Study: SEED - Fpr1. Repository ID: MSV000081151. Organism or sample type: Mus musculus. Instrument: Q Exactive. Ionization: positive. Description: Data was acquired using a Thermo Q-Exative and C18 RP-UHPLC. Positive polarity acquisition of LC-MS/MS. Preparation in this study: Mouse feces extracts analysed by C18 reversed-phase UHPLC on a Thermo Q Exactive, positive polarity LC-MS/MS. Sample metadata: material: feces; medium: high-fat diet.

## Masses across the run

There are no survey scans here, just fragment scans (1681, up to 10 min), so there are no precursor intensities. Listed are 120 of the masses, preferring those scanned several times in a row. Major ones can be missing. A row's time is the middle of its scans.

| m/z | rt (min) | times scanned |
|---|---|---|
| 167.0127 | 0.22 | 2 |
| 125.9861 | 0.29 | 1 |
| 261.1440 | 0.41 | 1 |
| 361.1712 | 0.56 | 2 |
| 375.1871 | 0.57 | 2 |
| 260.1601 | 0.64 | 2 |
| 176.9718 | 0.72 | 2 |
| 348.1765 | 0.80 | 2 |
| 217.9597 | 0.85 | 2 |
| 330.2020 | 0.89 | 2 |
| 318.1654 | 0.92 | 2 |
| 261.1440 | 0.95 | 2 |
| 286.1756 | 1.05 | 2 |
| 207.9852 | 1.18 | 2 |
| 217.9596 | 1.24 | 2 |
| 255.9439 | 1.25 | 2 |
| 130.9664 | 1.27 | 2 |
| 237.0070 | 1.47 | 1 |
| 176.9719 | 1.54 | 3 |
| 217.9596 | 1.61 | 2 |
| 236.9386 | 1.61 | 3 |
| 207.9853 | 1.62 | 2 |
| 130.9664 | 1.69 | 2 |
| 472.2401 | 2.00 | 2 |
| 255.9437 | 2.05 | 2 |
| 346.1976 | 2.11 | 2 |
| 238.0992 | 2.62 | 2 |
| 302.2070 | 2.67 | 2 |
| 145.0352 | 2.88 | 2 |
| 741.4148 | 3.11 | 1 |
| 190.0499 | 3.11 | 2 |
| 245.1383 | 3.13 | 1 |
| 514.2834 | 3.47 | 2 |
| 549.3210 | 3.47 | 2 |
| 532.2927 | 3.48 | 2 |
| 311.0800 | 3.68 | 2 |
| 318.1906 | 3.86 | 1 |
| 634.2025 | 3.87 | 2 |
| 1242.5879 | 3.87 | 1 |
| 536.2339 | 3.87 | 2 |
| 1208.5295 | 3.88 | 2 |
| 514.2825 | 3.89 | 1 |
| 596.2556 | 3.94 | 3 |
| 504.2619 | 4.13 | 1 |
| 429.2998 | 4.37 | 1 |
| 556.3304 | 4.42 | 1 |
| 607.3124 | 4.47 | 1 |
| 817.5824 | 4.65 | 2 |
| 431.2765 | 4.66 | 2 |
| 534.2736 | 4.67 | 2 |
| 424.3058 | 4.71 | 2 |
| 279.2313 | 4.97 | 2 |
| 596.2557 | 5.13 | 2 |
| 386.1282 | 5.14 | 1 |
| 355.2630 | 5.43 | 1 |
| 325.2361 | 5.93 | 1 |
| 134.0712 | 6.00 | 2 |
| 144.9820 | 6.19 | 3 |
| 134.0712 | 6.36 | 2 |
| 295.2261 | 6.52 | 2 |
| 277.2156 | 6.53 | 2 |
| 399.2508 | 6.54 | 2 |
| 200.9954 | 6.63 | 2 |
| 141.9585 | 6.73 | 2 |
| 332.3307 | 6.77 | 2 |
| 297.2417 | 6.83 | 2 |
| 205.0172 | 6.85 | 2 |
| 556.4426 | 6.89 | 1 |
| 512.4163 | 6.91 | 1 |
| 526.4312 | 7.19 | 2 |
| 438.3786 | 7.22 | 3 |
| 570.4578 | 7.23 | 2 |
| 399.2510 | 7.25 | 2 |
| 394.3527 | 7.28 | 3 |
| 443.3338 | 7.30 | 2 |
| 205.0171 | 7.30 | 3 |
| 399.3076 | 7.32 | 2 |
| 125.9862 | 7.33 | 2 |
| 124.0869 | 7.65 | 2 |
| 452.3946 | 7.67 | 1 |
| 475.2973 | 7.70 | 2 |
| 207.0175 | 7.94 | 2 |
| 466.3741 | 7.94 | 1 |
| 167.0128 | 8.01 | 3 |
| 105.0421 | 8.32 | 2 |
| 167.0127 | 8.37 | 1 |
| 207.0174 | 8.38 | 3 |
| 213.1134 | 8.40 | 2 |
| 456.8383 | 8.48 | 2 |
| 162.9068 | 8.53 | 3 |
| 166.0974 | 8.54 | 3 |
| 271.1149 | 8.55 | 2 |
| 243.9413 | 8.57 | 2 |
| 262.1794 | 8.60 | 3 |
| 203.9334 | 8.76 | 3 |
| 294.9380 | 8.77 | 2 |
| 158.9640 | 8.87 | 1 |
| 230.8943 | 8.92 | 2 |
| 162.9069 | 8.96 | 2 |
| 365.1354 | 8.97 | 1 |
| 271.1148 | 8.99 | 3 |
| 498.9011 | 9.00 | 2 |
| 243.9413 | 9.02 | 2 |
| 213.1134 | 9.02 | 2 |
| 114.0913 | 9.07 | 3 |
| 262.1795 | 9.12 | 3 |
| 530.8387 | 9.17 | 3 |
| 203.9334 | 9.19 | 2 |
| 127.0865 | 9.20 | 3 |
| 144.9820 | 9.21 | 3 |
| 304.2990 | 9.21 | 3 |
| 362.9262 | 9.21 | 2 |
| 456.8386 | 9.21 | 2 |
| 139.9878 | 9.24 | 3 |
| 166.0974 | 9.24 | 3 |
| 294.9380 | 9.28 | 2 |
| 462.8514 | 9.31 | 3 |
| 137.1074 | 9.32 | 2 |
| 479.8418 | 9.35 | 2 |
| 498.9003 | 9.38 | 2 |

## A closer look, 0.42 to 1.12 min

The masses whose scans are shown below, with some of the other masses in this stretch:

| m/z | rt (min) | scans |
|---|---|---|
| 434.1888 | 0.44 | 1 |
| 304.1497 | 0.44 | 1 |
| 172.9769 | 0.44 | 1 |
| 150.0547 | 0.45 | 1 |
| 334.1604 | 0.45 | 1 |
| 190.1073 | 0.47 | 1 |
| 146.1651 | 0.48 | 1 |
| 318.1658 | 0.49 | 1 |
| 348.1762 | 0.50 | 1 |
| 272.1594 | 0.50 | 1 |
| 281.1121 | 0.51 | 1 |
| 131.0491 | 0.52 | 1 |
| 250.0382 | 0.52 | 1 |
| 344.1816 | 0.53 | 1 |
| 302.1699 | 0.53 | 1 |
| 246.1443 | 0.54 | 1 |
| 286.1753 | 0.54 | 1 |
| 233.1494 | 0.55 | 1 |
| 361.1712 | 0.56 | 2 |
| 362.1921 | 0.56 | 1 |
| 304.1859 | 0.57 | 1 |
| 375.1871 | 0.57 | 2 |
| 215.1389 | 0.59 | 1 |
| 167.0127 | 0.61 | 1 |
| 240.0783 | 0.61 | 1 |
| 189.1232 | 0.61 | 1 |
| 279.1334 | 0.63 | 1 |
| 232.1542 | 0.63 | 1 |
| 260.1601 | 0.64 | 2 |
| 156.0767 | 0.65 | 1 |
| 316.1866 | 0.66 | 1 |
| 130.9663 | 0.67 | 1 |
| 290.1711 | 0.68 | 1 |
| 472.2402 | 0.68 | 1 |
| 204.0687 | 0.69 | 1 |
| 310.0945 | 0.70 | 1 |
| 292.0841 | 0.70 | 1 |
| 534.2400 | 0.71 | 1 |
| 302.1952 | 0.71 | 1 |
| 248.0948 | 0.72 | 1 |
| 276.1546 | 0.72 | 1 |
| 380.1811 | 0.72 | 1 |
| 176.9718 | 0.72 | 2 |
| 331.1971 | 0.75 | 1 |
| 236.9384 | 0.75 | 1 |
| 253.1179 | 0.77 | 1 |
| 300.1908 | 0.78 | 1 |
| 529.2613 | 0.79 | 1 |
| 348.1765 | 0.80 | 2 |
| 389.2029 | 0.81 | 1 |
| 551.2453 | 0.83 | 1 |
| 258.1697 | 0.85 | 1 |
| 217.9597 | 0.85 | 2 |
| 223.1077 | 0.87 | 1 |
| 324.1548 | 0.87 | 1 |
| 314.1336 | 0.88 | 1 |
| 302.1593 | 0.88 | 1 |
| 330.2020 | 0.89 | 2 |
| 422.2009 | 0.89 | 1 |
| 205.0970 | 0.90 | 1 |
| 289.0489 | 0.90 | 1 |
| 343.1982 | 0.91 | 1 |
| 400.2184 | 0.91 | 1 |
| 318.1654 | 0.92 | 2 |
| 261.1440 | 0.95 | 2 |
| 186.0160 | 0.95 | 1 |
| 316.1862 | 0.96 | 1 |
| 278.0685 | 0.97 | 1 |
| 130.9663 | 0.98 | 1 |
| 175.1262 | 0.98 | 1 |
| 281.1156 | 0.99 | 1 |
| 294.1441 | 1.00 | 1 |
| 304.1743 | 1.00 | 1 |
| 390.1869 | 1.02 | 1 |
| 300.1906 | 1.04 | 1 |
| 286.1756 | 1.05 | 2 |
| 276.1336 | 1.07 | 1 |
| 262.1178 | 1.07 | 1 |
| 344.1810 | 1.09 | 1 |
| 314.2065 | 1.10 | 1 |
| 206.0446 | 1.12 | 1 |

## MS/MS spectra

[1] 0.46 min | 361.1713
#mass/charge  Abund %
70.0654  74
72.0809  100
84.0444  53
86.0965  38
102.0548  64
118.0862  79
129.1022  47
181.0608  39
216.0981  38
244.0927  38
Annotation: Tentatively Asn-Glu-Val, CC(C)C(NC(=O)C(CCC(=O)O)NC(=O)C(N)CC(N)=O)C(=O)O or a related isomer (C14H24N4O7, [M+H]+).
Ranked candidates for C14H24N4O7 [M+H]+:
- Asn-Glu-Val, CC(C)C(NC(=O)C(CCC(=O)O)NC(=O)C(N)CC(N)=O)C(=O)O (0.25)
- Glu-Asn-Val, CC(C)C(NC(=O)C(CC(N)=O)NC(=O)C(N)CCC(=O)O)C(=O)O (0.05)
- other (0.70)
Assigned peaks:
- 244.0927 C9H14N3O5+ loss of C5H11NO2
- 216.0981 C8H14N3O4+ loss of C6H11NO3
- 181.0608 C8H9N2O3+ loss of C6H16N2O4
- 129.1022 C6H13N2O+
- 118.0862 C5H12NO2+
- 102.0548 C4H8NO2+
- 86.0965 C5H12N+
- 84.0444 C4H6NO+
- 72.0809 C4H10N+
- 70.0654 C4H8N+

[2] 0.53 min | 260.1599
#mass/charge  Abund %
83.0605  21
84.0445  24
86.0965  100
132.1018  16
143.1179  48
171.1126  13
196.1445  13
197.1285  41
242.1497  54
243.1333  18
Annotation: Likely formula C11H21N3O4 ([M+H]+, ion C11H22N3O4+).
Ranked candidates for C11H21N3O4 [M+H]+:
- Gln-Ile, CCC(C)C(NC(=O)C(N)CCC(N)=O)C(=O)O (0.13)
- Gln-Leu, CC(C)CC(NC(=O)C(N)CCC(N)=O)C(=O)O (0.04)
- other (0.83)
Assigned peaks:
- 243.1333 C11H19N2O4+ loss of NH3
- 242.1497 C11H20N3O3+ loss of H2O
- 197.1285 C10H17N2O2+ loss of CH5NO2
- 196.1445 C10H18N3O+ loss of CH2O2 + H2O
- 171.1126 C8H15N2O2+ loss of C3H7NO2
- 143.1179 C7H15N2O+ loss of C4H7NO3
- 132.1018 C6H14NO2+ loss of C5H8N2O2
- 86.0965 C5H12N+ loss of C6H10N2O4
- 84.0445 C4H6NO+ loss of C7H16N2O3
- 83.0605 C4H7N2+ loss of C7H15NO4

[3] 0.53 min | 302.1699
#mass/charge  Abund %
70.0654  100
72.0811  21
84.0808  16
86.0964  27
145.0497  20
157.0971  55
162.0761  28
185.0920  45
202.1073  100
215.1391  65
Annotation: Likely formula C13H23N3O5 ([M+H]+, ion C13H24N3O5+). Likely class: Carboxylic acids and derivatives.
Assigned peaks:
- 215.1391 C10H19N2O3+ loss of C3H5NO2
- 202.1073 C9H16NO4+ loss of C4H8N2O
- 185.0920 C8H13N2O3+ loss of C5H11NO2
- 162.0761 C6H12NO4+ loss of C7H12N2O
- 157.0971 C7H13N2O2+ loss of C6H11NO3
- 145.0497 C6H9O4+ loss of C7H15N3O
- 86.0964 C5H12N+
- 84.0808 C5H10N+
- 72.0811 C4H10N+
- 70.0654 C4H8N+

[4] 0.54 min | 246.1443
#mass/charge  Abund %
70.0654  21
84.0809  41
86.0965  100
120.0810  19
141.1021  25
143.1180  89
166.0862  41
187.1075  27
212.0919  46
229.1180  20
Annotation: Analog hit: aspartylleucine | CC(C)CC(NC(=O)C(N)CC(=O)O)C(=O)O | [M+H]+ | delta -0.9840 | +HN -O. That gives C10H19N3O4 ([M+H]+). The formula is firmer than the structure.
Assigned peaks:
- 229.1180 C10H17N2O4+ loss of NH3
- 187.1075 C8H15N2O3+ loss of C2H5NO
- 166.0862 C9H12NO2+
- 143.1180 C7H15N2O+ loss of C3H5NO3
- 141.1021 C7H13N2O+ loss of C3H7NO3
- 120.0810 C8H10N+
- 86.0965 C5H12N+ loss of C5H8N2O4
- 84.0809 C5H10N+ loss of C5H10N2O4
- 70.0654 C4H8N+ loss of C6H12N2O4

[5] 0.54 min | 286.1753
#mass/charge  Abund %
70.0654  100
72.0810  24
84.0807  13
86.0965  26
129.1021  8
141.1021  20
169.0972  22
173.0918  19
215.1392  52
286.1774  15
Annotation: Likely formula C13H23N3O4 ([M+H]+, ion C13H24N3O4+). Likely class: Carboxylic acids and derivatives.
Assigned peaks:
- 286.1774 C13H24N3O4+ precursor
- 215.1392 C10H19N2O3+ loss of C3H5NO
- 173.0918 C7H13N2O3+ loss of C6H11NO
- 169.0972 C8H13N2O2+ loss of C5H11NO2
- 141.1021 C7H13N2O+ loss of C6H11NO3
- 129.1021 C6H13N2O+ loss of C7H11NO3
- 86.0965 C5H12N+
- 84.0807 C5H10N+
- 72.0810 C4H10N+
- 70.0654 C4H8N+

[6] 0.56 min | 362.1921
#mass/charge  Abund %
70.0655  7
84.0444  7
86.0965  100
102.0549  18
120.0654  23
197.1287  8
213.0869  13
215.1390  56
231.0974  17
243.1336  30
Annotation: Likely formula C15H27N3O7 ([M+H]+, ion C15H28N3O7+). Likely class: Polypeptides.
Ranked candidates for C15H27N3O7 [M+H]+:
- Ile-Glu-Thr, CCC(C)C(N)C(=O)NC(CCC(=O)O)C(=O)NC(C(=O)O)C(C)O (0.25)
- Leu-Glu-Thr, CC(C)CC(N)C(=O)NC(CCC(=O)O)C(=O)NC(C(=O)O)C(C)O (0.05)
- other (0.70)
Assigned peaks:
- 243.1336 C11H19N2O4+ loss of C4H9NO3
- 231.0974 C9H15N2O5+ loss of C6H13NO2
- 215.1390 C10H19N2O3+ loss of C5H9NO4
- 213.0869 C9H13N2O4+ loss of C6H15NO3
- 197.1287 C10H17N2O2+ loss of C5H11NO5
- 120.0654 C4H10NO3+
- 102.0549 C4H8NO2+
- 86.0965 C5H12N+
- 84.0444 C4H6NO+
- 70.0655 C4H8N+

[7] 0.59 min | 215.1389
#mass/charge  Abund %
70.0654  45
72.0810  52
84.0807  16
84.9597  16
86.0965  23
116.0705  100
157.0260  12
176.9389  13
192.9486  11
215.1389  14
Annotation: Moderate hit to Valylproline, CC(C)C(N)C(=O)N1CCCC1C(=O)O; C10H18N2O3 as [M+H]+. The formula is firmer than the structure. Class: Organic acids and derivatives / Carboxylic acids and derivatives.
Assigned peaks:
- 215.1389 C10H19N2O3+ precursor
- 116.0705 C5H10NO2+ loss of C5H9NO
- 86.0965 C5H12N+ loss of C5H7NO3
- 84.0807 C5H10N+ loss of C5H9NO3
- 72.0810 C4H10N+ loss of C6H9NO3
- 70.0654 C4H8N+ loss of C6H11NO3

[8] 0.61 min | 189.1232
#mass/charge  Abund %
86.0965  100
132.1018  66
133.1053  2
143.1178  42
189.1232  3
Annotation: Likely formula C8H16N2O3 ([M+H]+, ion C8H17N2O3+). Likely class: Carboxylic acids and derivatives.
Ranked candidates for C8H16N2O3 [M+H]+:
- Gly-Ile, CCC(C)C(NC(=O)CN)C(=O)O (0.16)
- Gly-Leu, CC(C)CC(NC(=O)CN)C(=O)O (0.12)
- other (0.72)
Assigned peaks:
- 189.1232 C8H17N2O3+ precursor
- 143.1178 C7H15N2O+ loss of CH2O2
- 132.1018 C6H14NO2+ loss of C2H3NO
- 86.0965 C5H12N+ loss of C3H5NO3

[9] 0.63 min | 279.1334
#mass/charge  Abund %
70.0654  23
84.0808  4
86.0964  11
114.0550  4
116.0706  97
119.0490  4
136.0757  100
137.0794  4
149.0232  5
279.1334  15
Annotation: Neutral formula C14H18N2O4 ([M+H]+); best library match tyrosyl-proline, SMILES NC(Cc1ccc(O)cc1)C(=O)N1CCCC1C(=O)O.
Assigned peaks:
- 279.1334 C14H19N2O4+ precursor
- 149.0232 C8H5O3+ loss of C6H14N2O
- 136.0757 C8H10NO+ tyrosine immonium
- 119.0490 C8H7O+ loss of C6H12N2O3
- 116.0706 C5H10NO2+ loss of C9H9NO2
- 114.0550 C5H8NO2+ loss of C9H11NO2
- 86.0964 C5H12N+ loss of C9H7NO4
- 84.0808 C5H10N+ loss of C9H9NO4
- 70.0654 C4H8N+ pyrrolinium (proline/pyrrolidine immonium)

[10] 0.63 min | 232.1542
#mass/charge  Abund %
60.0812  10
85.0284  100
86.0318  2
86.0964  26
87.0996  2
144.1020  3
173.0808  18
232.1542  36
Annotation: C11H22NO4, seen as [M]+: CAR 4:0. (acylcarnitine).
Assigned peaks:
- 232.1542 C11H22NO4+ precursor
- 173.0808 C8H13O4+ loss of C3H9N
- 144.1020 C7H14NO2+ loss of C4H8O2
- 85.0284 C4H5O2+ loss of C7H17NO2
- 60.0812 C3H10N+ loss of C8H12O4

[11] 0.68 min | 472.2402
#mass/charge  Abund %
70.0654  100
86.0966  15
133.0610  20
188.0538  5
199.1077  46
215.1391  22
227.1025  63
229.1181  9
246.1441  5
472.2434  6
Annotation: Likely formula C20H33N5O8 ([M+H]+, ion C20H34N5O8+). Likely class: Polypeptides.
Ranked candidates for C20H33N5O8 [M+H]+:
- CCC(C)C(NC(=O)C(CCC(=O)O)NC(=O)C1CCCN1)C(=O)NC(CC(N)=O)C(=O)O (in silico) (0.08)
- CC(C)CC(NC(=O)C(CCC(=O)O)NC(=O)C1CCCN1)C(=O)NC(CC(N)=O)C(=O)O (in silico) (0.07)
- other (0.85)
Assigned peaks:
- 472.2434 C20H34N5O8+ precursor
- 246.1441 C10H20N3O4+
- 229.1181 C10H17N2O4+
- 227.1025 C10H15N2O4+
- 215.1391 C10H19N2O3+
- 199.1077 C9H15N2O3+
- 133.0610 C4H9N2O3+
- 86.0966 C5H12N+
- 70.0654 C4H8N+

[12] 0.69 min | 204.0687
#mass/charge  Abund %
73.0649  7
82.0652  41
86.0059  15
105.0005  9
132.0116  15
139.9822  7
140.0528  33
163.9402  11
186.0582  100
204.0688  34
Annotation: Composition C8H14NO3S+; not identified further. Likely class: Carboxylic acids and derivatives.
Assigned peaks:
- 204.0688 C8H14NO3S+ precursor
- 186.0582 C8H12NO2S+ loss of H2O
- 140.0528 C7H10NS+ loss of CH2O2 + H2O
- 132.0116 C4H6NO2S+ loss of C4H8O
- 105.0005 C3H5O2S+ loss of C5H9NO
- 86.0059 C3H4NS+ loss of C5H10O3
- 82.0652 C5H8N+ loss of C3H6O3S
- 73.0649 C4H9O+ loss of C4H5NO2S

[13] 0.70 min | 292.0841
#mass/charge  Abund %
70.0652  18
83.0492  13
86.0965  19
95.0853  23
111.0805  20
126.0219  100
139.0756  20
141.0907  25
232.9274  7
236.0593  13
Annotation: By mass alone: 141.0907 C8H13O2+, 139.0756 C8H11O2+, 111.0805 C7H11O+, 95.0853 C7H11+, 86.0965 C5H12N+, 83.0492 C5H7O+, 70.0652 C4H8N+. Formula candidates: C11H18NO6S+, score 0.15.

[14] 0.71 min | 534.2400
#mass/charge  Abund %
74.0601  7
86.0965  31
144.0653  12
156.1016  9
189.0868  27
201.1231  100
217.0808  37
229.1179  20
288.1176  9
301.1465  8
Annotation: By mass alone: 156.1016 C8H14NO2+, 144.0653 C6H10NO3+, 86.0965 C5H12N+, 74.0601 C3H8NO+.

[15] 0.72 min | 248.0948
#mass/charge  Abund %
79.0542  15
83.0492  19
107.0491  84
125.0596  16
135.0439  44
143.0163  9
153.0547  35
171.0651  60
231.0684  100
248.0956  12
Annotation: Composition C10H18NO4S+; not identified further.
Assigned peaks:
- 248.0956 C10H18NO4S+ precursor
- 231.0684 C10H15O4S+ loss of NH3
- 171.0651 C8H11O4+ loss of C2H7NS
- 153.0547 C8H9O3+
- 143.0163 C6H7O2S+ loss of C4H11NO2
- 135.0439 C8H7O2+
- 125.0596 C7H9O2+ loss of C3H9NO2S
- 107.0491 C7H7O+
- 83.0492 C5H7O+ loss of C5H11NO3S
- 79.0542 C6H7+ loss of C4H11NO4S

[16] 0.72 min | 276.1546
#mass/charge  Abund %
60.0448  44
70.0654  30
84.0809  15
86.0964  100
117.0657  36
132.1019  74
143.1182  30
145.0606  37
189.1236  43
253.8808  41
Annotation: Likely formula C11H21N3O5 ([M+H]+, ion C11H22N3O5+).
Ranked candidates for C11H21N3O5 [M+H]+:
- Ser-Gly-Leu, CC(C)CC(NC(=O)CNC(=O)C(N)CO)C(=O)O (0.45)
- Ser-Gly-Ile, CCC(C)C(NC(=O)CNC(=O)C(N)CO)C(=O)O (0.05)
- other (0.50)
Assigned peaks:
- 189.1236 C8H17N2O3+ loss of C3H5NO2
- 145.0606 C5H9N2O3+ loss of C6H13NO2
- 143.1182 C7H15N2O+ loss of C4H7NO4
- 132.1019 C6H14NO2+ loss of C5H8N2O3
- 117.0657 C4H9N2O2+ loss of C7H13NO3
- 86.0964 C5H12N+ loss of C6H10N2O5
- 84.0809 C5H10N+ loss of C6H12N2O5
- 70.0654 C4H8N+
- 60.0448 C2H6NO+

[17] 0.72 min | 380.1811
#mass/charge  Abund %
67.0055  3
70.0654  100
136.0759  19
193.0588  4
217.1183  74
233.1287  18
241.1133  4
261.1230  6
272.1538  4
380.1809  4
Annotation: Likely formula C18H25N3O6 ([M+H]+, ion C18H26N3O6+).
Ranked candidates for C18H25N3O6 [M+H]+:
- Tyr-Pro-Thr, CC(O)C(NC(=O)C1CCCN1C(=O)C(N)Cc1ccc(O)cc1)C(=O)O (0.49)
- Thr-Pro-Tyr, CC(O)C(N)C(=O)N1CCCC1C(=O)NC(Cc1ccc(O)cc1)C(=O)O (0.04)
- other (0.47)
Assigned peaks:
- 380.1809 C18H26N3O6+ precursor
- 261.1230 C14H17N2O3+ loss of C4H9NO3
- 233.1287 C13H17N2O2+ loss of C5H9NO4
- 217.1183 C9H17N2O4+ loss of C9H9NO2
- 136.0759 C8H10NO+
- 70.0654 C4H8N+

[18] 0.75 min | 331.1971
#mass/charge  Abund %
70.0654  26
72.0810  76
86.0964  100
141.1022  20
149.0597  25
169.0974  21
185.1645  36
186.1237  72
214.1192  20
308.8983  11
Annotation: Likely formula C14H26N4O5 ([M+H]+, ion C14H27N4O5+).
Assigned peaks:
- 214.1192 C9H16N3O3+ loss of C5H11NO2
- 186.1237 C8H16N3O2+ loss of C6H11NO3
- 185.1645 C10H21N2O+ loss of C4H6N2O4
- 169.0974 C8H13N2O2+ loss of C6H14N2O3
- 149.0597 C9H9O2+
- 141.1022 C7H13N2O+ loss of C7H14N2O4
- 86.0964 C5H12N+
- 72.0810 C4H10N+
- 70.0654 C4H8N+

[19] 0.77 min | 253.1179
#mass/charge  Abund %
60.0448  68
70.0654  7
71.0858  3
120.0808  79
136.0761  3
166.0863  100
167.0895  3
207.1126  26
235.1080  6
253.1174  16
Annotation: Level 2: Ser-phe | C12H16N2O4 | [M+H]+ | C(c1ccccc1)C(NC(=O)C(N)CO)C(=O)O.
Assigned peaks:
- 253.1174 C12H17N2O4+ precursor
- 235.1080 C12H15N2O3+ loss of H2O
- 207.1126 C11H15N2O2+ loss of CH2O2
- 166.0863 C9H12NO2+ loss of C3H5NO2
- 136.0761 C8H10NO+ loss of C4H7NO3
- 120.0808 C8H10N+ phenylalanine immonium
- 71.0858 C5H11+ loss of C7H6N2O4
- 70.0654 C4H8N+ loss of C8H9NO4
- 60.0448 C2H6NO+ loss of C10H11NO3

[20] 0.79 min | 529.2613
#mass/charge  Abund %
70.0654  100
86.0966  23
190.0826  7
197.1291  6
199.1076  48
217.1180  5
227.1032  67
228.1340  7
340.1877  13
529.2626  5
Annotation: Likely formula C22H36N6O9 ([M+H]+, ion C22H37N6O9+). Likely class: Polypeptides.
Assigned peaks:
- 529.2626 C22H37N6O9+ precursor
- 340.1877 C16H26N3O5+ loss of C6H11N3O4
- 228.1340 C10H18N3O3+
- 217.1180 C9H17N2O4+
- 199.1076 C9H15N2O3+
- 197.1291 C10H17N2O2+
- 190.0826 C6H12N3O4+
- 86.0966 C5H12N+
- 70.0654 C4H8N+

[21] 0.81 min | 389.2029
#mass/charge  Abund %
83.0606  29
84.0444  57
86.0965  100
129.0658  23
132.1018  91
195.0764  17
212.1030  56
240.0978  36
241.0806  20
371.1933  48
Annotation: Likely formula C16H28N4O7 ([M+H]+, ion C16H29N4O7+). Likely class: Carboxylic acids and derivatives.
Ranked candidates for C16H28N4O7 [M+H]+:
- Gln-Glu-Leu, CC(C)CC(NC(=O)C(CCC(=O)O)NC(=O)C(N)CCC(N)=O)C(=O)O (0.34)
- Gln-Glu-Ile, CCC(C)C(NC(=O)C(CCC(=O)O)NC(=O)C(N)CCC(N)=O)C(=O)O (0.09)
- Glu-Gln-Leu, CC(C)CC(NC(=O)C(CCC(N)=O)NC(=O)C(N)CCC(=O)O)C(=O)O (0.08)
- other (0.49)
Assigned peaks:
- 371.1933 C16H27N4O6+ loss of H2O
- 240.0978 C10H14N3O4+ loss of C6H15NO3
- 212.1030 C9H14N3O3+ loss of C7H15NO4
- 195.0764 C9H11N2O3+ loss of C7H18N2O4
- 132.1018 C6H14NO2+
- 129.0658 C5H9N2O2+
- 86.0965 C5H12N+
- 84.0444 C4H6NO+
- 83.0606 C4H7N2+

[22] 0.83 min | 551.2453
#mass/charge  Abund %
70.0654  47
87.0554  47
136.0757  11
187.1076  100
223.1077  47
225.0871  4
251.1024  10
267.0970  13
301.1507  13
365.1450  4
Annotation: Elutes with scan 20, and together they fit one molecule, C22H36N6O9, as [M+H]+ there and [M+Na]+ here. Going by this scan only: Likely formula C24H34N6O9 ([M+H]+, ion C24H35N6O9+). Likely class: Polypeptides.
Ranked candidates for C24H34N6O9 [M+H]+:
- CC(NC(=O)C1CCCN1C(=O)C(CC(N)=O)NC(=O)C(Cc1ccc(O)cc1)NC(=O)C(N)CO)C(=O)O (in silico) (0.21)
- other (0.79)
Assigned peaks:
- 365.1450 C16H21N4O6+ loss of C8H14N2O3
- 301.1507 C12H21N4O5+
- 267.0970 C12H15N2O5+
- 251.1024 C12H15N2O4+
- 225.0871 C10H13N2O4+
- 223.1077 C11H15N2O3+
- 187.1076 C8H15N2O3+
- 136.0757 C8H10NO+
- 87.0554 C3H7N2O+
- 70.0654 C4H8N+

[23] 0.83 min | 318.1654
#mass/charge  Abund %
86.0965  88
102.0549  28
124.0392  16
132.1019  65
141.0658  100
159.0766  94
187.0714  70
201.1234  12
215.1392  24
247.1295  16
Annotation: Tentatively Gly-Glu-Leu, CC(C)CC(NC(=O)C(CCC(=O)O)NC(=O)CN)C(=O)O or a related isomer (C13H23N3O6, [M+H]+).
Ranked candidates for C13H23N3O6 [M+H]+:
- Gly-Glu-Leu, CC(C)CC(NC(=O)C(CCC(=O)O)NC(=O)CN)C(=O)O (0.33)
- Gly-Glu-Ile, CCC(C)C(NC(=O)C(CCC(=O)O)NC(=O)CN)C(=O)O (0.09)
- other (0.58)
Assigned peaks:
- 247.1295 C10H19N2O5+ loss of C3H5NO
- 215.1392 C10H19N2O3+ loss of C3H5NO3
- 201.1234 C9H17N2O3+ loss of C4H7NO3
- 187.0714 C7H11N2O4+ loss of C6H13NO2
- 159.0766 C6H11N2O3+ loss of C7H13NO3
- 141.0658 C6H9N2O2+ loss of C7H15NO4
- 132.1019 C6H14NO2+ loss of C7H10N2O4
- 124.0392 C6H6NO2+ loss of C7H18N2O4
- 102.0549 C4H8NO2+
- 86.0965 C5H12N+

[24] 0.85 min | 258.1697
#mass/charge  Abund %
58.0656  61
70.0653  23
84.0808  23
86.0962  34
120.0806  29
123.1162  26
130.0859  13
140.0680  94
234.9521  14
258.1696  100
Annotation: Tentative composition C13H24NO4+. This spectrum alone may not be enough to confirm it.
Ranked candidates for C13H23NO4 [M+H]+:
- 4-oxo-4-(2,2,6,6-tetramethylpiperidin-4-yl)oxybutanoic acid, CC1(C)CC(OC(=O)CCC(=O)O)CC(C)(C)N1 (0.32)
- COC(=O)CC(=O)OC1CC(C)(C)NC(C)(C)C1 (0.05)
- other (0.63)
Assigned peaks:
- 258.1696 C13H24NO4+ precursor
- 130.0859 C6H12NO2+ loss of C7H12O2
- 123.1162 C9H15+ loss of C4H9NO4
- 120.0806 C8H10N+
- 86.0962 C5H12N+ loss of C8H12O4
- 84.0808 C5H10N+ loss of C8H14O4
- 70.0653 C4H8N+ loss of C9H16O4
- 58.0656 C3H8N+

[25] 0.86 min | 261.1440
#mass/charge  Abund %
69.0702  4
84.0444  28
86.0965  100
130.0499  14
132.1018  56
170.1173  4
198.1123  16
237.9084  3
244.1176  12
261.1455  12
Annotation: Composition C11H21N2O5+; not identified further. Likely class: Carboxylic acids and derivatives. Possibly formed in the source.
Assigned peaks:
- 261.1455 C11H21N2O5+ precursor
- 244.1176 C11H18NO5+ loss of NH3
- 198.1123 C10H16NO3+ loss of CH5NO2
- 132.1018 C6H14NO2+ loss of C5H7NO3
- 130.0499 C5H8NO3+ loss of C6H13NO2
- 86.0965 C5H12N+ loss of C6H9NO5
- 84.0444 C4H6NO+ loss of C7H15NO4

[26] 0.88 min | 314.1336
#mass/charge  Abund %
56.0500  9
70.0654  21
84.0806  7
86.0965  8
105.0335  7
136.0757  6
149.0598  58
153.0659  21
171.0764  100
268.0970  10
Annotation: By mass alone: 171.0764 C7H11N2O3+, 153.0659 C7H9N2O2+, 136.0757 C8H10NO+, 86.0965 C5H12N+, 84.0806 C5H10N+, 70.0654 C4H8N+, 56.0500 C3H6N+. Formula candidates: C13H20N3O6+, score 0.14.

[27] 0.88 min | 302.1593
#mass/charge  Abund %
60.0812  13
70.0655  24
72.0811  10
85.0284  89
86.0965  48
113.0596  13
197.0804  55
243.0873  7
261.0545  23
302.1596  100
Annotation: CAR 7:2;O2, C14H23NO6, [M+H]+; acylcarnitine by its class-specific fragments.
Assigned peaks:
- 302.1596 C14H24NO6+ precursor
- 243.0873 C11H15O6+ loss of C3H9N
- 197.0804 C10H13O4+ loss of C4H11NO2
- 113.0596 C6H9O2+ loss of C8H15NO4
- 86.0965 C5H12N+
- 85.0284 C4H5O2+
- 72.0811 C4H10N+
- 70.0655 C4H8N+
- 60.0812 C3H10N+

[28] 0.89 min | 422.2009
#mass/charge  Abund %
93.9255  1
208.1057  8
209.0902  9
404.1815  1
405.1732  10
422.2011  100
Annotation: Composition C17H29N5NaO6+; not identified further.
Assigned peaks:
- 422.2011 C17H29N5NaO6+ precursor
- 405.1732 C17H26N4NaO6+ loss of NH3
- 209.0902 C8H14N2NaO3+
- 208.1057 C8H15N3NaO2+

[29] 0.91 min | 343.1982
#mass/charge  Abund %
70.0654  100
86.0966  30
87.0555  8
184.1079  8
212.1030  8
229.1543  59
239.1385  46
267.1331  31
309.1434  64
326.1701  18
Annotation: Tentatively Asn-Pro-Ile, CCC(C)C(NC(=O)C1CCCN1C(=O)C(N)CC(N)=O)C(=O)O or a related isomer (C15H26N4O5, [M+H]+).
Ranked candidates for C15H26N4O5 [M+H]+:
- Asn-Pro-Ile, CCC(C)C(NC(=O)C1CCCN1C(=O)C(N)CC(N)=O)C(=O)O (0.14)
- Asn-Pro-Leu, CC(C)CC(NC(=O)C1CCCN1C(=O)C(N)CC(N)=O)C(=O)O (0.08)
- other (0.78)
Assigned peaks:
- 326.1701 C15H24N3O5+ loss of NH3
- 267.1331 C13H19N2O4+ loss of C2H8N2O
- 239.1385 C12H19N2O3+ loss of C3H8N2O2
- 229.1543 C11H21N2O3+ loss of C4H6N2O2
- 212.1030 C9H14N3O3+ loss of C6H13NO2
- 184.1079 C8H14N3O2+ loss of C7H13NO3
- 87.0555 C3H7N2O+
- 86.0966 C5H12N+
- 70.0654 C4H8N+

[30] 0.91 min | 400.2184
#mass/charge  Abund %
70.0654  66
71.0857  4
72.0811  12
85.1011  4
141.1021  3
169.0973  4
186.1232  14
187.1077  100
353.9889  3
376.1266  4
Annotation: Likely formula C17H29N5O6 ([M+H]+, ion C17H30N5O6+).
Ranked candidates for C17H29N5O6 [M+H]+:
- CC(NC(=O)C1CCCN1C(=O)C(NC(=O)C(N)CC(N)=O)C(C)C)C(=O)O (in silico) (0.18)
- other (0.82)
Assigned peaks:
- 187.1077 C8H15N2O3+
- 186.1232 C8H16N3O2+
- 85.1011 C6H13+
- 72.0811 C4H10N+
- 70.0654 C4H8N+

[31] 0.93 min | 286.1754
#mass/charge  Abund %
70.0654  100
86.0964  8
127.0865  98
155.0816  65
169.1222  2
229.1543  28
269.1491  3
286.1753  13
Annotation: Likely formula C13H23N3O4 ([M+H]+, ion C13H24N3O4+). Likely class: Polypeptides.
Assigned peaks:
- 286.1753 C13H24N3O4+ precursor
- 229.1543 C11H21N2O3+ loss of C2H3NO
- 155.0816 C7H11N2O2+ loss of C6H13NO2
- 127.0865 C6H11N2O+ loss of C7H13NO3
- 86.0964 C5H12N+
- 70.0654 C4H8N+

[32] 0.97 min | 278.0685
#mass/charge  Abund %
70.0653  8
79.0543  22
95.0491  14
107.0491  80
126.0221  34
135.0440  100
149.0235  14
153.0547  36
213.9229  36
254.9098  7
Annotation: Likely formula C10H15NO6S ([M+H]+, ion C10H16NO6S+).
Assigned peaks:
- 153.0547 C8H9O3+ loss of C2H7NO3S
- 149.0235 C8H5O3+
- 135.0440 C8H7O2+
- 126.0221 C2H8NO3S+ loss of C8H8O3
- 107.0491 C7H7O+ loss of C3H9NO5S
- 95.0491 C6H7O+ loss of C4H9NO5S
- 79.0543 C6H7+ loss of C4H9NO6S
- 70.0653 C4H8N+

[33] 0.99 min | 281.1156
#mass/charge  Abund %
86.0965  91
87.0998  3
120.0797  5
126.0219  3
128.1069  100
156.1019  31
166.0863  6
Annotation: Likely formula C10H20N2O5S ([M+H]+, ion C10H21N2O5S+).
Assigned peaks:
- 166.0863 C9H12NO2+
- 156.1019 C8H14NO2+ loss of C2H7NO3S
- 128.1069 C7H14NO+ loss of C3H7NO4S
- 86.0965 C5H12N+ loss of C5H9NO5S

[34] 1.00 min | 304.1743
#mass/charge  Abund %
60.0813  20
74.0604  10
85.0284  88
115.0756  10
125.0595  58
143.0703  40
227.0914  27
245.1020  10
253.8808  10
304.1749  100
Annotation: acylcarnitine; CAR 7:1;O2; C14H25NO6; [M+H]+.
Assigned peaks:
- 304.1749 C14H26NO6+ precursor
- 245.1020 C11H17O6+ loss of C3H9N
- 227.0914 C11H15O5+
- 143.0703 C7H11O3+ loss of C7H15NO3
- 125.0595 C7H9O2+ loss of C7H17NO4
- 115.0756 C6H11O2+ loss of C8H15NO4
- 85.0284 C4H5O2+
- 74.0604 C3H8NO+
- 60.0813 C3H10N+

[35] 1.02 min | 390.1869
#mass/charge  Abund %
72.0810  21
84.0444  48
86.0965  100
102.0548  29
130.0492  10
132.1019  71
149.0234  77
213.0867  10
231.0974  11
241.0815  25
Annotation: Tentatively Glu-Glu-Leu, CC(C)CC(NC(=O)C(CCC(=O)O)NC(=O)C(N)CCC(=O)O)C(=O)O or a related isomer (C16H27N3O8, [M+H]+). Likely class: Polypeptides.
Ranked candidates for C16H27N3O8 [M+H]+:
- Glu-Glu-Leu, CC(C)CC(NC(=O)C(CCC(=O)O)NC(=O)C(N)CCC(=O)O)C(=O)O (0.34)
- Glu-Glu-Ile, CCC(C)C(NC(=O)C(CCC(=O)O)NC(=O)C(N)CCC(=O)O)C(=O)O (0.10)
- other (0.56)
Assigned peaks:
- 241.0815 C10H13N2O5+ loss of C6H15NO3
- 231.0974 C9H15N2O5+ loss of C7H13NO3
- 213.0867 C9H13N2O4+ loss of C7H15NO4
- 149.0234 C8H5O3+
- 132.1019 C6H14NO2+
- 130.0492 C5H8NO3+
- 102.0548 C4H8NO2+
- 86.0965 C5H12N+
- 84.0444 C4H6NO+
- 72.0810 C4H10N+

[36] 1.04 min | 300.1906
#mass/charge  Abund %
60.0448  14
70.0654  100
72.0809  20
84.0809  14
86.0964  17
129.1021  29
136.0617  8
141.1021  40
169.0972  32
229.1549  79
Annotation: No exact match. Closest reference: diprotin A, CCC(C)C(N)C(=O)N1CCCC1C(=O)NC(C(=O)O)C(C)CC ([M+H]+ 342.2387), shifted by -42.0470 (-C3H6). Formula C14H25N3O4, [M+H]+. The link is tentative.
Assigned peaks:
- 229.1549 C11H21N2O3+ loss of C3H5NO
- 169.0972 C8H13N2O2+ loss of C6H13NO2
- 141.1021 C7H13N2O+ loss of C7H13NO3
- 129.1021 C6H13N2O+ loss of C8H13NO3
- 86.0964 C5H12N+
- 84.0809 C5H10N+
- 72.0809 C4H10N+
- 70.0654 C4H8N+

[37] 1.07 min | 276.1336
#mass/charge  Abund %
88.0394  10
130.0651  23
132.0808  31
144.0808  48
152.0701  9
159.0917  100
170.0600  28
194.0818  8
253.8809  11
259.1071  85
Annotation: Likely tryptophylalanine, CC(NC(=O)C(N)Cc1c[nH]c2ccccc12)C(=O)O or a close isomer (C14H17N3O3, [M+H]+). Likely class: Carboxylic acids and derivatives.
Assigned peaks:
- 259.1071 C14H15N2O3+ loss of NH3
- 194.0818 C10H12NO3+ loss of C4H6N2
- 170.0600 C11H8NO+ loss of C3H10N2O2
- 159.0917 C10H11N2+ loss of C4H7NO3
- 152.0701 C8H10NO2+ loss of C6H8N2O
- 144.0808 C10H10N+ loss of C4H8N2O3
- 132.0808 C9H10N+ loss of C5H8N2O3
- 130.0651 C9H8N+ loss of C5H10N2O3
- 88.0394 C3H6NO2+ loss of C11H12N2O

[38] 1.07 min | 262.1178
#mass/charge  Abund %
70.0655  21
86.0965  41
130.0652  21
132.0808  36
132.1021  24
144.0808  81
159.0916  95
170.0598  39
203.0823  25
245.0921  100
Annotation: Level 3: C13H15N3O3 | [M+H]+ | Trp-gly or isomer | NC(Cc1c[nH]c2ccccc12)C(=O)NCC(=O)O.
Assigned peaks:
- 245.0921 C13H13N2O3+ loss of NH3
- 203.0823 C11H11N2O2+ loss of C2H5NO
- 170.0598 C11H8NO+ loss of C2H8N2O2
- 159.0916 C10H11N2+ loss of C3H5NO3
- 144.0808 C10H10N+ loss of C3H6N2O3
- 132.0808 C9H10N+ loss of C4H6N2O3
- 130.0652 C9H8N+ loss of C4H8N2O3

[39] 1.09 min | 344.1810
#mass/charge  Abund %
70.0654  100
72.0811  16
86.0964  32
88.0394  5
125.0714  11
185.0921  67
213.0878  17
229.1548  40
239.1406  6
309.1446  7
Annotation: Tentatively Asp-Pro-Ile, CCC(C)C(NC(=O)C1CCCN1C(=O)C(N)CC(=O)O)C(=O)O or a related isomer (C15H25N3O6, [M+H]+).
Ranked candidates for C15H25N3O6 [M+H]+:
- Asp-Pro-Ile, CCC(C)C(NC(=O)C1CCCN1C(=O)C(N)CC(=O)O)C(=O)O (0.24)
- Asp-Pro-Leu, CC(C)CC(NC(=O)C1CCCN1C(=O)C(N)CC(=O)O)C(=O)O (0.16)
- other (0.60)
Assigned peaks:
- 309.1446 C15H21N2O5+ loss of H2O + NH3
- 229.1548 C11H21N2O3+ loss of C4H5NO3
- 213.0878 C9H13N2O4+ loss of C6H13NO2
- 185.0921 C8H13N2O3+ loss of C7H13NO3
- 125.0714 C6H9N2O+
- 88.0394 C3H6NO2+
- 86.0964 C5H12N+
- 72.0811 C4H10N+
- 70.0654 C4H8N+

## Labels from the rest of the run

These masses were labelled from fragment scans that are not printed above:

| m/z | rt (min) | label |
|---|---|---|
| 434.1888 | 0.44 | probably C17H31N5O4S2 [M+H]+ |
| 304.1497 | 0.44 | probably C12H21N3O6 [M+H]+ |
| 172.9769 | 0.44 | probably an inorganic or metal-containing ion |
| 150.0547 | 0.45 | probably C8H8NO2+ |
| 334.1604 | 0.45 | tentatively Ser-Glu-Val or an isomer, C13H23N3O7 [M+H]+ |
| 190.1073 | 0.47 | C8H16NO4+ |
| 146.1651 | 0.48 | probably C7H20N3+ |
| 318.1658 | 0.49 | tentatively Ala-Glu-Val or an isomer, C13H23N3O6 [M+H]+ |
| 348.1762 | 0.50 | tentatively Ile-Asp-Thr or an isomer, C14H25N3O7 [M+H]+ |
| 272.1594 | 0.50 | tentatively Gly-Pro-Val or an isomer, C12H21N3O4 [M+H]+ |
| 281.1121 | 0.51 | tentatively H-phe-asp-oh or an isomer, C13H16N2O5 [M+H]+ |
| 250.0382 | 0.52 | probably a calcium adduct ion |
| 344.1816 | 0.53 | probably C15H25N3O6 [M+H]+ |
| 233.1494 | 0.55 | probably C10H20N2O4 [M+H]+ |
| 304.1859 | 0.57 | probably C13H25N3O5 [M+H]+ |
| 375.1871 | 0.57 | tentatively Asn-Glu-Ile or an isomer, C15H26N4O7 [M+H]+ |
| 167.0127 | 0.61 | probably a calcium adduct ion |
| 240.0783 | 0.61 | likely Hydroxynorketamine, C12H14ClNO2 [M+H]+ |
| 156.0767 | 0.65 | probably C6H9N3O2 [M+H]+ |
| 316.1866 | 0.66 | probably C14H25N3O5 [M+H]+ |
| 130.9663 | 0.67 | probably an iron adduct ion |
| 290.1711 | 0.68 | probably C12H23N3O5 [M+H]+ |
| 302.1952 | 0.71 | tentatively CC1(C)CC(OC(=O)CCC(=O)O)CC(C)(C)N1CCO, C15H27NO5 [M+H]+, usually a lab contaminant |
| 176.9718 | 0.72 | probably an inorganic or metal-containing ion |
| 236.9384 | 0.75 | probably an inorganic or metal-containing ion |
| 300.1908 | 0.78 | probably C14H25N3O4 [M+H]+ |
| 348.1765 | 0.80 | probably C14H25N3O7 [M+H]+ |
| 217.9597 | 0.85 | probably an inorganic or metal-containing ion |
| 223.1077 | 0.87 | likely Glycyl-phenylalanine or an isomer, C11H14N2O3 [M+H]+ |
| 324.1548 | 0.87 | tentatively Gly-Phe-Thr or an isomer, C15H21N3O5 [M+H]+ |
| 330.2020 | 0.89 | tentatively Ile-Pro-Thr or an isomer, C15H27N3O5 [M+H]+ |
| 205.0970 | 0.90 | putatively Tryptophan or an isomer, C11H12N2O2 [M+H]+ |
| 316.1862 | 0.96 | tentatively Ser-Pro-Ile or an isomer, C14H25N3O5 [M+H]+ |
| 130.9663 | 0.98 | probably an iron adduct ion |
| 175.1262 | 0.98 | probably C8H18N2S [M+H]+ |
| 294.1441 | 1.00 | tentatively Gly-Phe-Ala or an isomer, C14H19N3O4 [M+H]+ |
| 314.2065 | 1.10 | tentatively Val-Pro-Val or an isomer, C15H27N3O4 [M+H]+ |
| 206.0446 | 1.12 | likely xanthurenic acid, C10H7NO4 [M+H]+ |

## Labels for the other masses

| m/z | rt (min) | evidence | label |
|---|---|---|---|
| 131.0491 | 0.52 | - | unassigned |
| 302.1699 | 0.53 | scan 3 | probably C13H23N3O5 [M+H]+ |
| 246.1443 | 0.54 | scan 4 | probably C10H19N3O4 [M+H]+ |
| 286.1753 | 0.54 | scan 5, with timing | probably [M+H-H2O]+ of the molecule that gives 304.1859 (C13H25N3O5) |
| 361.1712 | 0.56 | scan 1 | tentatively Asn-Glu-Val or an isomer, C14H24N4O7 [M+H]+ |
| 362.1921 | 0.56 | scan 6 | probably C15H27N3O7 [M+H]+ |
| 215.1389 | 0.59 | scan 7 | tentatively Valylproline or an isomer, C10H18N2O3 [M+H]+ |
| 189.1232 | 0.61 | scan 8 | probably C8H16N2O3 [M+H]+ |
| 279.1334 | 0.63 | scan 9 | putatively tyrosyl-proline, C14H18N2O4 [M+H]+ |
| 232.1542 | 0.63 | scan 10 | putatively CAR 4:0, C11H22NO4 [M]+ |
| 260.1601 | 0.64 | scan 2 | probably C11H21N3O4 [M+H]+ |
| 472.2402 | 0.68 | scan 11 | probably C20H33N5O8 [M+H]+ |
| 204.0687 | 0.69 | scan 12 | C8H14NO3S+ |
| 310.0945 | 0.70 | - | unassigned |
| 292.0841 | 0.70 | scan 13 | unassigned |
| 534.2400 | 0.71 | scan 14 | unassigned |
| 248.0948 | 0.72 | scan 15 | C10H18NO4S+ |
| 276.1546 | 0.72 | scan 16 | probably C11H21N3O5 [M+H]+ |
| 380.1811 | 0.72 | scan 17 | probably C18H25N3O6 [M+H]+ |
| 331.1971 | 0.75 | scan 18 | probably C14H26N4O5 [M+H]+ |
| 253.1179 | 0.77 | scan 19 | putatively Ser-phe, C12H16N2O4 [M+H]+ |
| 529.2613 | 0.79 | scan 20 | probably C22H36N6O9 [M+H]+ |
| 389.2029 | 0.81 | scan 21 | probably C16H28N4O7 [M+H]+ |
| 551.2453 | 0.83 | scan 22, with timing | probably C24H34N6O9 [M+H]+, though it may just be [M+Na]+ of the molecule that gives 529.2613 (C22H36N6O9) |
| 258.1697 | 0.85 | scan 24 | tentatively C13H24NO4+ |
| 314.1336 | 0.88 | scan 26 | unassigned |
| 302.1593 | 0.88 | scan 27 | CAR 7:2;O2, C14H23NO6 [M+H]+ |
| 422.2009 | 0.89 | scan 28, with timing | probably [M+Na]+ of the molecule that gives 400.2184 (C17H29N5O6) |
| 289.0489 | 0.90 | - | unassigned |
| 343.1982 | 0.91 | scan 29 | tentatively Asn-Pro-Ile or an isomer, C15H26N4O5 [M+H]+ |
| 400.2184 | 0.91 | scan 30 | probably C17H29N5O6 [M+H]+ |
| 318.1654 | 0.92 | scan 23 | tentatively Gly-Glu-Leu or an isomer, C13H23N3O6 [M+H]+ |
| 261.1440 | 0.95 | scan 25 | C11H21N2O5+ |
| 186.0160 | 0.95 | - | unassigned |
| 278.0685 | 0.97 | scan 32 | probably C10H15NO6S [M+H]+ |
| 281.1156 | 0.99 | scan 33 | probably C10H20N2O5S [M+H]+ |
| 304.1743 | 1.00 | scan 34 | CAR 7:1;O2, C14H25NO6 [M+H]+ |
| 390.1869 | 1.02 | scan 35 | tentatively Glu-Glu-Leu or an isomer, C16H27N3O8 [M+H]+ |
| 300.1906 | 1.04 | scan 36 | probably C14H25N3O4 [M+H]+ |
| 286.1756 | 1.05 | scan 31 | probably C13H23N3O4 [M+H]+ |
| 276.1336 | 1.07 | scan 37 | likely tryptophylalanine or an isomer, C14H17N3O3 [M+H]+ |
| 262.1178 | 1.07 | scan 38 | tentatively Trp-gly or an isomer, C13H15N3O3 [M+H]+ |
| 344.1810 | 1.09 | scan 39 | tentatively Asp-Pro-Ile or an isomer, C15H25N3O6 [M+H]+ |

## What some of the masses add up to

- At 0.57 min, 2 masses probably come from one molecule, C13H25N3O5: 304.1859 [M+H]+ and 286.1753 [M+H-H2O]+.
- At 0.91 min, 2 masses probably come from one molecule, C17H29N5O6: 400.2184 [M+H]+ and 422.2009 [M+Na]+.